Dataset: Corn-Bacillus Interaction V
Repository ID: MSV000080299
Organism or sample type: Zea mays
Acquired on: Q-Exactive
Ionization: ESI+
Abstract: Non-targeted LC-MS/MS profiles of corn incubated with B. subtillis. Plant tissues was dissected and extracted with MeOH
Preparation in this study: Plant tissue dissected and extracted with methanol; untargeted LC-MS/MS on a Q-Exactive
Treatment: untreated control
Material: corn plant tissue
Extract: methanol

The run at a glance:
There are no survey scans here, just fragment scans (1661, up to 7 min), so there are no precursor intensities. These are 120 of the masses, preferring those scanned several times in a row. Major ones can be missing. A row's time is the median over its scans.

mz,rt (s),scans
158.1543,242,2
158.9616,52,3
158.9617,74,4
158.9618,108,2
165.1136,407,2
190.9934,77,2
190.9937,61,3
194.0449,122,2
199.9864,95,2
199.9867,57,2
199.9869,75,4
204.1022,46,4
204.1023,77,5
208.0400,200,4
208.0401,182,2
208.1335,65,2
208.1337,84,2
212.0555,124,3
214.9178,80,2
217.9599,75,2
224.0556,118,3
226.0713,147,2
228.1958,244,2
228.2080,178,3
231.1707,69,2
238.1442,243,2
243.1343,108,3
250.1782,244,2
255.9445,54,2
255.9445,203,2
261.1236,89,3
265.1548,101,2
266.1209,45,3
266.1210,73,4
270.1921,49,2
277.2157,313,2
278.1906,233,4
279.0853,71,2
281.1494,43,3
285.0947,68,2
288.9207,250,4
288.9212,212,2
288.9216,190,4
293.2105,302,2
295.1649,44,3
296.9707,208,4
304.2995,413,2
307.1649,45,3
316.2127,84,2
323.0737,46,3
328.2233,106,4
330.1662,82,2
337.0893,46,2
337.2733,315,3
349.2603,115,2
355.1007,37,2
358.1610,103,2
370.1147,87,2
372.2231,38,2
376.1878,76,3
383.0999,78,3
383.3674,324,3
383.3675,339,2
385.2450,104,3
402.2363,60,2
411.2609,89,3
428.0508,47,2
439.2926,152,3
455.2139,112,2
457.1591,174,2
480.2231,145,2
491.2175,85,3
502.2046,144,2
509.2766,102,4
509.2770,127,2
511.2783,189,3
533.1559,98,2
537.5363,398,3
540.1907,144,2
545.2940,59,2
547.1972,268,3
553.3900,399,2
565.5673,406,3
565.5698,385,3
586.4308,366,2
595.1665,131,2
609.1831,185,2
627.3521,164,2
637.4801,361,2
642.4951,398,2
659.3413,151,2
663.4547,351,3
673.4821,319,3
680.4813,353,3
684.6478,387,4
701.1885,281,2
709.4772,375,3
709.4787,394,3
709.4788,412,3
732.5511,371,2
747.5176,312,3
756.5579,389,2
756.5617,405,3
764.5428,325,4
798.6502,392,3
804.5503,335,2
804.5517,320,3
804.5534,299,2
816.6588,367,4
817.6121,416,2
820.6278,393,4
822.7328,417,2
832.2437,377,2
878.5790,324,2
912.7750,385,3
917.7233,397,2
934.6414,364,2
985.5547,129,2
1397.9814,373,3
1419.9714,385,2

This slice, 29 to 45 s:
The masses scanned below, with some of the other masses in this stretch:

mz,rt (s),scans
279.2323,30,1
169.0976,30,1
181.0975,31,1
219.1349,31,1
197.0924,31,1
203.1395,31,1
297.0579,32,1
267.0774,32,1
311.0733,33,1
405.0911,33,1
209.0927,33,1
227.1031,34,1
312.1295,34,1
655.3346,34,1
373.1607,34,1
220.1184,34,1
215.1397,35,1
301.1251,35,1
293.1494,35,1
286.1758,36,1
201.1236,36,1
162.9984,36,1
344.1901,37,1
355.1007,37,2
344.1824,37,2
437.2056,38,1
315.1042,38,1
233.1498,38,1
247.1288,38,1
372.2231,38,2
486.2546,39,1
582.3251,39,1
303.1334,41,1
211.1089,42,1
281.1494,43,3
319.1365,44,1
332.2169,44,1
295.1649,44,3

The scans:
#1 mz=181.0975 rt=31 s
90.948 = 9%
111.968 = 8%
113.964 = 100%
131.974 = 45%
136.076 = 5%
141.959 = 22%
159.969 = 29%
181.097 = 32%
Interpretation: The ion is C9H13N2O2+. This ion alone may not settle the call. Much of the strong signal is not assigned to this ion.

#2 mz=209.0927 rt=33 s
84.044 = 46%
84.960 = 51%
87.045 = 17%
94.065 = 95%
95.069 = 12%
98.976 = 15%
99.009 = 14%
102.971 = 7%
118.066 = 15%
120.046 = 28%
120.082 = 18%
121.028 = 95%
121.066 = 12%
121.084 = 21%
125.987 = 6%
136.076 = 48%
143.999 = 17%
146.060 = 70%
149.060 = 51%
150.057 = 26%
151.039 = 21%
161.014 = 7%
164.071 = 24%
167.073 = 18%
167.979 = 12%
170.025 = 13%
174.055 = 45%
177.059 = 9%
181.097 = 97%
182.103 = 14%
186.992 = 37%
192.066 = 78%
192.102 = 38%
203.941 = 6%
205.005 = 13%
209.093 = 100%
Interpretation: Tentatively Kynurenine, Nc1ccccc1C(=O)CC(N)C(=O)O (C10H12N2O3, [M+H]+). (p = 0.58).
Peaks: 209.093 = C10H13N2O3+ precursor; 192.066 = C10H10NO3+ loss of NH3; 181.097 = C9H13N2O2+ loss of CO; 174.055 = C10H8NO2+ loss of H2O + NH3; 164.071 = C9H10NO2+ loss of CH3NO; 151.039 = C8H7O3+ loss of C2H6N2; 149.060 = C9H9O2+ loss of CH4N2O; 146.060 = C9H8NO+ loss of CH5NO2; 136.076 = C8H10NO+ loss of C2H3NO2; 121.028 = C7H5O2+ loss of C3H8N2O; 94.065 = C6H8N+; 87.045 = C4H7O2+; 84.044 = C4H6NO+
Chance of each structure for C10H12N2O3 [M+H]+: 0.58 Kynurenine, Nc1ccccc1C(=O)CC(N)C(=O)O; 0.42 none of these

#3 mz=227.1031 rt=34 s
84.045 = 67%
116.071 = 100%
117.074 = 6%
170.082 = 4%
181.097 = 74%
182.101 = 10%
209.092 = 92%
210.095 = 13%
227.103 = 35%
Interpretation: The ion is C10H15N2O4+. (p = 1.00). Likely class: Carboxylic acids and derivatives. Possibly formed in the source.
Peaks: 227.103 = C10H15N2O4+ precursor; 209.092 = C10H13N2O3+ loss of H2O; 181.097 = C9H13N2O2+ loss of CH2O2; 170.082 = C8H12NO3+ loss of C2H3NO; 116.071 = C5H10NO2+; 84.045 = C4H6NO+

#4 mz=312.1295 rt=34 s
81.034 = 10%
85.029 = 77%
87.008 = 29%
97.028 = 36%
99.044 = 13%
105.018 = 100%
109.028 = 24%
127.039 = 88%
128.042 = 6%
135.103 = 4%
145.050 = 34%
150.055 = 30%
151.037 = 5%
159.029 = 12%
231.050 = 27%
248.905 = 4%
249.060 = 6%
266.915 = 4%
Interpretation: The ion is C11H22NO9+. (p = 1.00). Likely class: Organooxygen compounds.
Peaks: 249.060 = C9H13O8+; 231.050 = C9H11O7+; 159.029 = C6H7O5+; 150.055 = C8H8NO2+; 145.050 = C6H9O4+; 127.039 = C6H7O3+; 109.028 = C6H5O2+; 105.018 = C3H5O4+; 99.044 = C5H7O2+; 97.028 = C5H5O2+; 87.008 = C3H3O3+; 85.029 = C4H5O2+; 81.034 = C5H5O+

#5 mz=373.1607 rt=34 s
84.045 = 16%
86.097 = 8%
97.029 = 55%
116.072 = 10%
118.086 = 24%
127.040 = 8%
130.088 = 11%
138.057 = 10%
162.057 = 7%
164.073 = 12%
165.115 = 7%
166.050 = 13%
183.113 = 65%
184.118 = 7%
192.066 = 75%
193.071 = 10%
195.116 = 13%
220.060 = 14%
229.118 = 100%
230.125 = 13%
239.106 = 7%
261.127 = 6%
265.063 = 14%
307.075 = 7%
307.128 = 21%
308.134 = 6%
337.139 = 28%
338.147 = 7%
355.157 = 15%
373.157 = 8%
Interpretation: Ion formula probably C16H25N2O8+. (p = 0.80).
Peaks: 373.157 = C16H25N2O8+ precursor; 337.139 = C16H21N2O6+ loss of 2 H2O; 307.128 = C15H19N2O5+; 229.118 = C10H17N2O4+; 192.066 = C10H10NO3+; 183.113 = C9H15N2O2+; 166.050 = C8H8NO3+; 118.086 = C5H12NO2+; 97.029 = C5H5O2+; 86.097 = C5H12N+; 84.045 = C4H6NO+

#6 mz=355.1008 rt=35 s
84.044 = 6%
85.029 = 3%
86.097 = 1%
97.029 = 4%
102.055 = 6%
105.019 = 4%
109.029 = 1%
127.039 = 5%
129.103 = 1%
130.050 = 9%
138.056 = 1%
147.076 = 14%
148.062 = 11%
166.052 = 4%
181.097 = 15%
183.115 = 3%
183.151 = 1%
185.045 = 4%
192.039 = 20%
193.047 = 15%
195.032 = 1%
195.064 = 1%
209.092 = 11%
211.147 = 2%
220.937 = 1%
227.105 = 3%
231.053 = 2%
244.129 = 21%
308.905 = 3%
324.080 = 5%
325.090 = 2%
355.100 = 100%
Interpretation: Likely formula C14H20O9 ([M+Na]+, ion C14H20NaO9+). (p = 0.94).
Peaks: 355.100 = C14H20NaO9+ precursor; 325.090 = C13H18NaO8+ loss of CH2O; 195.064 = C8H12NaO4+; 193.047 = C8H10NaO4+; 192.039 = C8H9NaO4+•; 185.045 = C8H9O5+; 127.039 = C6H7O3+; 109.029 = C6H5O2+; 105.019 = C3H5O4+; 97.029 = C5H5O2+; 85.029 = C4H5O2+
Chance of each structure for C14H20O9 [M+Na]+: 0.10 Leonuriside A, COc1cc(O)cc(OC)c1OC1OC(CO)C(O)C(O)C1O; 0.06 Koaburaside, COc1cc(OC2OC(CO)C(O)C(O)C2O)cc(OC)c1O; 0.84 none of these

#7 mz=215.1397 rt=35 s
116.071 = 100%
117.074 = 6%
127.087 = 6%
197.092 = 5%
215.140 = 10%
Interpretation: Likely formula C10H18N2O3 ([M+H]+, ion C10H19N2O3+). (p = 0.93). Likely class: Carboxylic acids and derivatives.
Peaks: 215.140 = C10H19N2O3+ precursor; 127.087 = C6H11N2O+ loss of C4H8O2; 116.071 = C5H10NO2+ loss of C5H9NO

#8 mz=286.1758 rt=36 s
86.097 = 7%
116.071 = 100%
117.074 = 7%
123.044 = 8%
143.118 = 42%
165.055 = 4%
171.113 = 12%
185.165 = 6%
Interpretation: Likely formula C13H23N3O4 ([M+H]+, ion C13H24N3O4+). (p = 0.97).
Peaks: 185.165 = C10H21N2O+; 171.113 = C8H15N2O2+; 143.118 = C7H15N2O+; 123.044 = C7H7O2+; 116.071 = C5H10NO2+; 86.097 = C5H12N+
Chance of each structure for C13H23N3O4 [M+H]+: 0.14 Gly-Leu-Pro, CC(C)CC(NC(=O)CN)C(=O)N1CCCC1C(=O)O; 0.09 Ala-Val-Pro, CC(N)C(=O)NC(C(=O)N1CCCC1C(=O)O)C(C)C; 0.06 Gly-Ile-Pro, CCC(C)C(NC(=O)CN)C(=O)N1CCCC1C(=O)O; 0.06 CC(C)CC(N)C(=O)NCC(=O)N1CCCC1C(=O)O; 0.03 Val-Ala-Pro, CC(NC(=O)C(N)C(C)C)C(=O)N1CCCC1C(=O)O; 0.62 none of these

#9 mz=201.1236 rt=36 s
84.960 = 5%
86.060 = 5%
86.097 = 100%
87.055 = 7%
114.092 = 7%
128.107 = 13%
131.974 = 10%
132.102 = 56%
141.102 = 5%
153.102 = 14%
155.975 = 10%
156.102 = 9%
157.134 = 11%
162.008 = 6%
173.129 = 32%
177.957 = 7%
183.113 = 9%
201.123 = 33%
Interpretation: The ion is C9H17N2O3+. (p = 1.00). Likely class: Carboxylic acids and derivatives.
Peaks: 201.123 = C9H17N2O3+ precursor; 183.113 = C9H15N2O2+ loss of H2O; 173.129 = C8H17N2O2+ loss of CO; 157.134 = C8H17N2O+ loss of CO2; 156.102 = C8H14NO2+ loss of CH3NO; 153.102 = C8H13N2O+ loss of CH4O2; 141.102 = C7H13N2O+ loss of C2H4O2; 132.102 = C6H14NO2+ loss of C3H3NO; 128.107 = C7H14NO+ loss of C2H3NO2; 114.092 = C6H12NO+ loss of C3H5NO2; 87.055 = C3H7N2O+; 86.097 = C5H12N+; 86.060 = C4H8NO+

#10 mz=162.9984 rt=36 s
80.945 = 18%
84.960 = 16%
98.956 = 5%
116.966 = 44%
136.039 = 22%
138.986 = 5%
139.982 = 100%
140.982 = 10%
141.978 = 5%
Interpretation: Reads as inorganic or metal-containing ion. (p = 0.80)

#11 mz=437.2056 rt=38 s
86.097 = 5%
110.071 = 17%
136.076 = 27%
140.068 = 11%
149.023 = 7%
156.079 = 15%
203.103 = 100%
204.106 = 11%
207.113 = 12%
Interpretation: Likely formula C20H28N4O7 ([M+H]+, ion C20H29N4O7+). (p = 0.92).
Peaks: 207.113 = C11H15N2O2+; 203.103 = C8H15N2O4+; 149.023 = C8H5O3+; 136.076 = C8H10NO+; 110.071 = C5H8N3+; 86.097 = C5H12N+
Chance of each structure for C20H28N4O7 [M+H]+: 0.14 CC(NC(=O)C(N)Cc1ccc(O)cc1)C(=O)N1CCCC1C(=O)NC(CO)C(=O)O (in silico); 0.03 CC(N)C(=O)NC(Cc1ccc(O)cc1)C(=O)N1CCCC1C(=O)NC(CO)C(=O)O (in silico); 0.83 none of these

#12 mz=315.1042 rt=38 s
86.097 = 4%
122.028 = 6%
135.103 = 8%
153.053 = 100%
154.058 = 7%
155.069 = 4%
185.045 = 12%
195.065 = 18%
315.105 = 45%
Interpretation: Ion formula probably C12H20NaO8+. This scan alone may not settle the call. (p = 0.71).
Peaks: 315.105 = C12H20NaO8+ precursor; 195.065 = C10H11O4+; 185.045 = C8H9O5+; 153.053 = C6H10NaO3+

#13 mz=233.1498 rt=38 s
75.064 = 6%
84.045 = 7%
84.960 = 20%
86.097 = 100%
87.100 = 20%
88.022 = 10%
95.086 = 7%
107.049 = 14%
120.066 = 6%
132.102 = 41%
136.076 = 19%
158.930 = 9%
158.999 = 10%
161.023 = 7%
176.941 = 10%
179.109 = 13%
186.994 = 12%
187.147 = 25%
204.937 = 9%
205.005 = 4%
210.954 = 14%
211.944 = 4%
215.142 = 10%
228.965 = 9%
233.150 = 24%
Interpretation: Likely formula C10H20N2O4 ([M+H]+, ion C10H21N2O4+). (p = 0.86).
Peaks: 233.150 = C10H21N2O4+ precursor; 136.076 = C8H10NO+; 132.102 = C6H14NO2+; 120.066 = C4H10NO3+; 107.049 = C7H7O+; 95.086 = C7H11+; 86.097 = C5H12N+; 84.045 = C4H6NO+

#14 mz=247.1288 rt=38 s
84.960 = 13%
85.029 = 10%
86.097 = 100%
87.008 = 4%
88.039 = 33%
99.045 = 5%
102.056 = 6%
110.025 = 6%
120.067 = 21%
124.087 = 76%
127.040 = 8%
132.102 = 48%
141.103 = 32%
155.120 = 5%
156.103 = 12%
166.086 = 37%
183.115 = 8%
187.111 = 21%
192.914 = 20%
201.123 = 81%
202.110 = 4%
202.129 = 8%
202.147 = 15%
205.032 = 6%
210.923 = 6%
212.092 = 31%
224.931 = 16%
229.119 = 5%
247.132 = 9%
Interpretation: Likely formula C10H18N2O5 ([M+H]+, ion C10H19N2O5+). (p = 0.85).
Peaks: 247.132 = C10H19N2O5+ precursor; 229.119 = C10H17N2O4+ loss of H2O; 212.092 = C10H14NO4+ loss of H2O + NH3; 201.123 = C9H17N2O3+ loss of CH2O2; 166.086 = C9H12NO2+; 141.103 = C7H13N2O+; 132.102 = C6H14NO2+; 110.025 = C5H4NO2+; 99.045 = C5H7O2+; 88.039 = C3H6NO2+; 87.008 = C3H3O3+; 86.097 = C5H12N+; 85.029 = C4H5O2+
Chance of each structure for C10H18N2O5 [M+H]+: 0.18 aspartylleucine, CC(C)CC(NC(=O)C(N)CC(=O)O)C(=O)O; 0.11 Asp-Ile, CCC(C)C(NC(=O)C(N)CC(=O)O)C(=O)O; 0.04 Leu-Asp, CC(C)CC(N)C(=O)NC(CC(=O)O)C(=O)O; 0.67 none of these

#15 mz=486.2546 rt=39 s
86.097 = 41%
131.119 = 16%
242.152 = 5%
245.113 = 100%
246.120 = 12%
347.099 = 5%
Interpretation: Likely formula C21H35N5O8 ([M+H]+, ion C21H36N5O8+). (p = 0.80).
Peaks: 246.120 = C8H16N5O4+; 245.113 = C10H17N2O5+; 86.097 = C5H12N+
Chance of each structure for C21H35N5O8 [M+H]+: 0.08 CC(C)CC(N)C(=O)NC(CCC(N)=O)C(=O)N1CCCC1C(=O)NC(CCC(=O)O)C(=O)O (in silico); 0.04 CCC(C)C(N)C(=O)NC(CCC(N)=O)C(=O)N1CCCC1C(=O)NC(CCC(=O)O)C(=O)O (in silico); 0.88 none of these

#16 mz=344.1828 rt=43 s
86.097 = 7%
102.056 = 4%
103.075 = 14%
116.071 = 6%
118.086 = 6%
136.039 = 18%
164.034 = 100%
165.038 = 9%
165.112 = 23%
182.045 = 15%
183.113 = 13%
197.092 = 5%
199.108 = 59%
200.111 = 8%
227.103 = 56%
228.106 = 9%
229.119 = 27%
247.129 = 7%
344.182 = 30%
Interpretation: Ion formula probably C15H26N3O6+. (p = 0.60).
Peaks: 344.182 = C15H26N3O6+ precursor; 247.129 = C10H19N2O5+ loss of C5H7NO; 229.119 = C10H17N2O4+; 227.103 = C10H15N2O4+; 199.108 = C9H15N2O3+; 197.092 = C9H13N2O3+; 183.113 = C9H15N2O2+; 182.045 = C8H8NO4+; 165.112 = C7H17O4+; 164.034 = C8H6NO3+; 136.039 = C7H6NO2+; 118.086 = C5H12NO2+; 116.071 = C5H10NO2+; 103.075 = C5H11O2+; 86.097 = C5H12N+
Chance of each structure for C15H25N3O6 [M+H]+: 0.21 Pro-Glu-Val, CC(C)C(NC(=O)C(CCC(=O)O)NC(=O)C1CCCN1)C(=O)O; 0.79 none of these

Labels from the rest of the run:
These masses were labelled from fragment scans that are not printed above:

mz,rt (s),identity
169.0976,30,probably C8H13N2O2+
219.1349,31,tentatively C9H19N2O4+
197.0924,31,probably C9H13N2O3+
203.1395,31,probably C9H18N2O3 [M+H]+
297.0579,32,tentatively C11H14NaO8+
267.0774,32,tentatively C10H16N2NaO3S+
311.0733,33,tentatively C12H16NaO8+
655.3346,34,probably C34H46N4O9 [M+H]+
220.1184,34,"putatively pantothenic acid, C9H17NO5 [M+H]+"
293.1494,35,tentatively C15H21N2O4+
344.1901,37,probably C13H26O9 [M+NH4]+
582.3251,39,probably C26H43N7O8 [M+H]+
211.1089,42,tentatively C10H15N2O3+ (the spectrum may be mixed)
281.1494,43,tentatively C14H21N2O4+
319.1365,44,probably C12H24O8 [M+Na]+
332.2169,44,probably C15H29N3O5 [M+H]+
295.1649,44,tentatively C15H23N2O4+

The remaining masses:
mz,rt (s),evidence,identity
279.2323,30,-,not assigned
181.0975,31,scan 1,probably C9H13N2O2+ (the spectrum may be mixed)
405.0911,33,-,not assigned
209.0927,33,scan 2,"tentatively Kynurenine, C10H12N2O3 [M+H]+"
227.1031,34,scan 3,C10H15N2O4+
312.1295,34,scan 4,C11H22NO9+
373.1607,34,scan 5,tentatively C16H25N2O8+
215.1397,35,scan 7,probably C10H18N2O3 [M+H]+
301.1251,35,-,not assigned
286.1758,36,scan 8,probably C13H23N3O4 [M+H]+
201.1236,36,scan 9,C9H17N2O3+
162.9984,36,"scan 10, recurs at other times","probably an inorganic or metal-containing ion (perhaps background, or a peak's tail)"
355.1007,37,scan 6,probably C14H20O9 [M+Na]+
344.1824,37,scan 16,tentatively C15H26N3O6+
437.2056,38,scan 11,probably C20H28N4O7 [M+H]+
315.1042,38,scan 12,tentatively C12H20NaO8+
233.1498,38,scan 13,probably C10H20N2O4 [M+H]+
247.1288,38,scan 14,probably C10H18N2O5 [M+H]+
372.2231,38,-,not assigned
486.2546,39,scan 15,probably C21H35N5O8 [M+H]+
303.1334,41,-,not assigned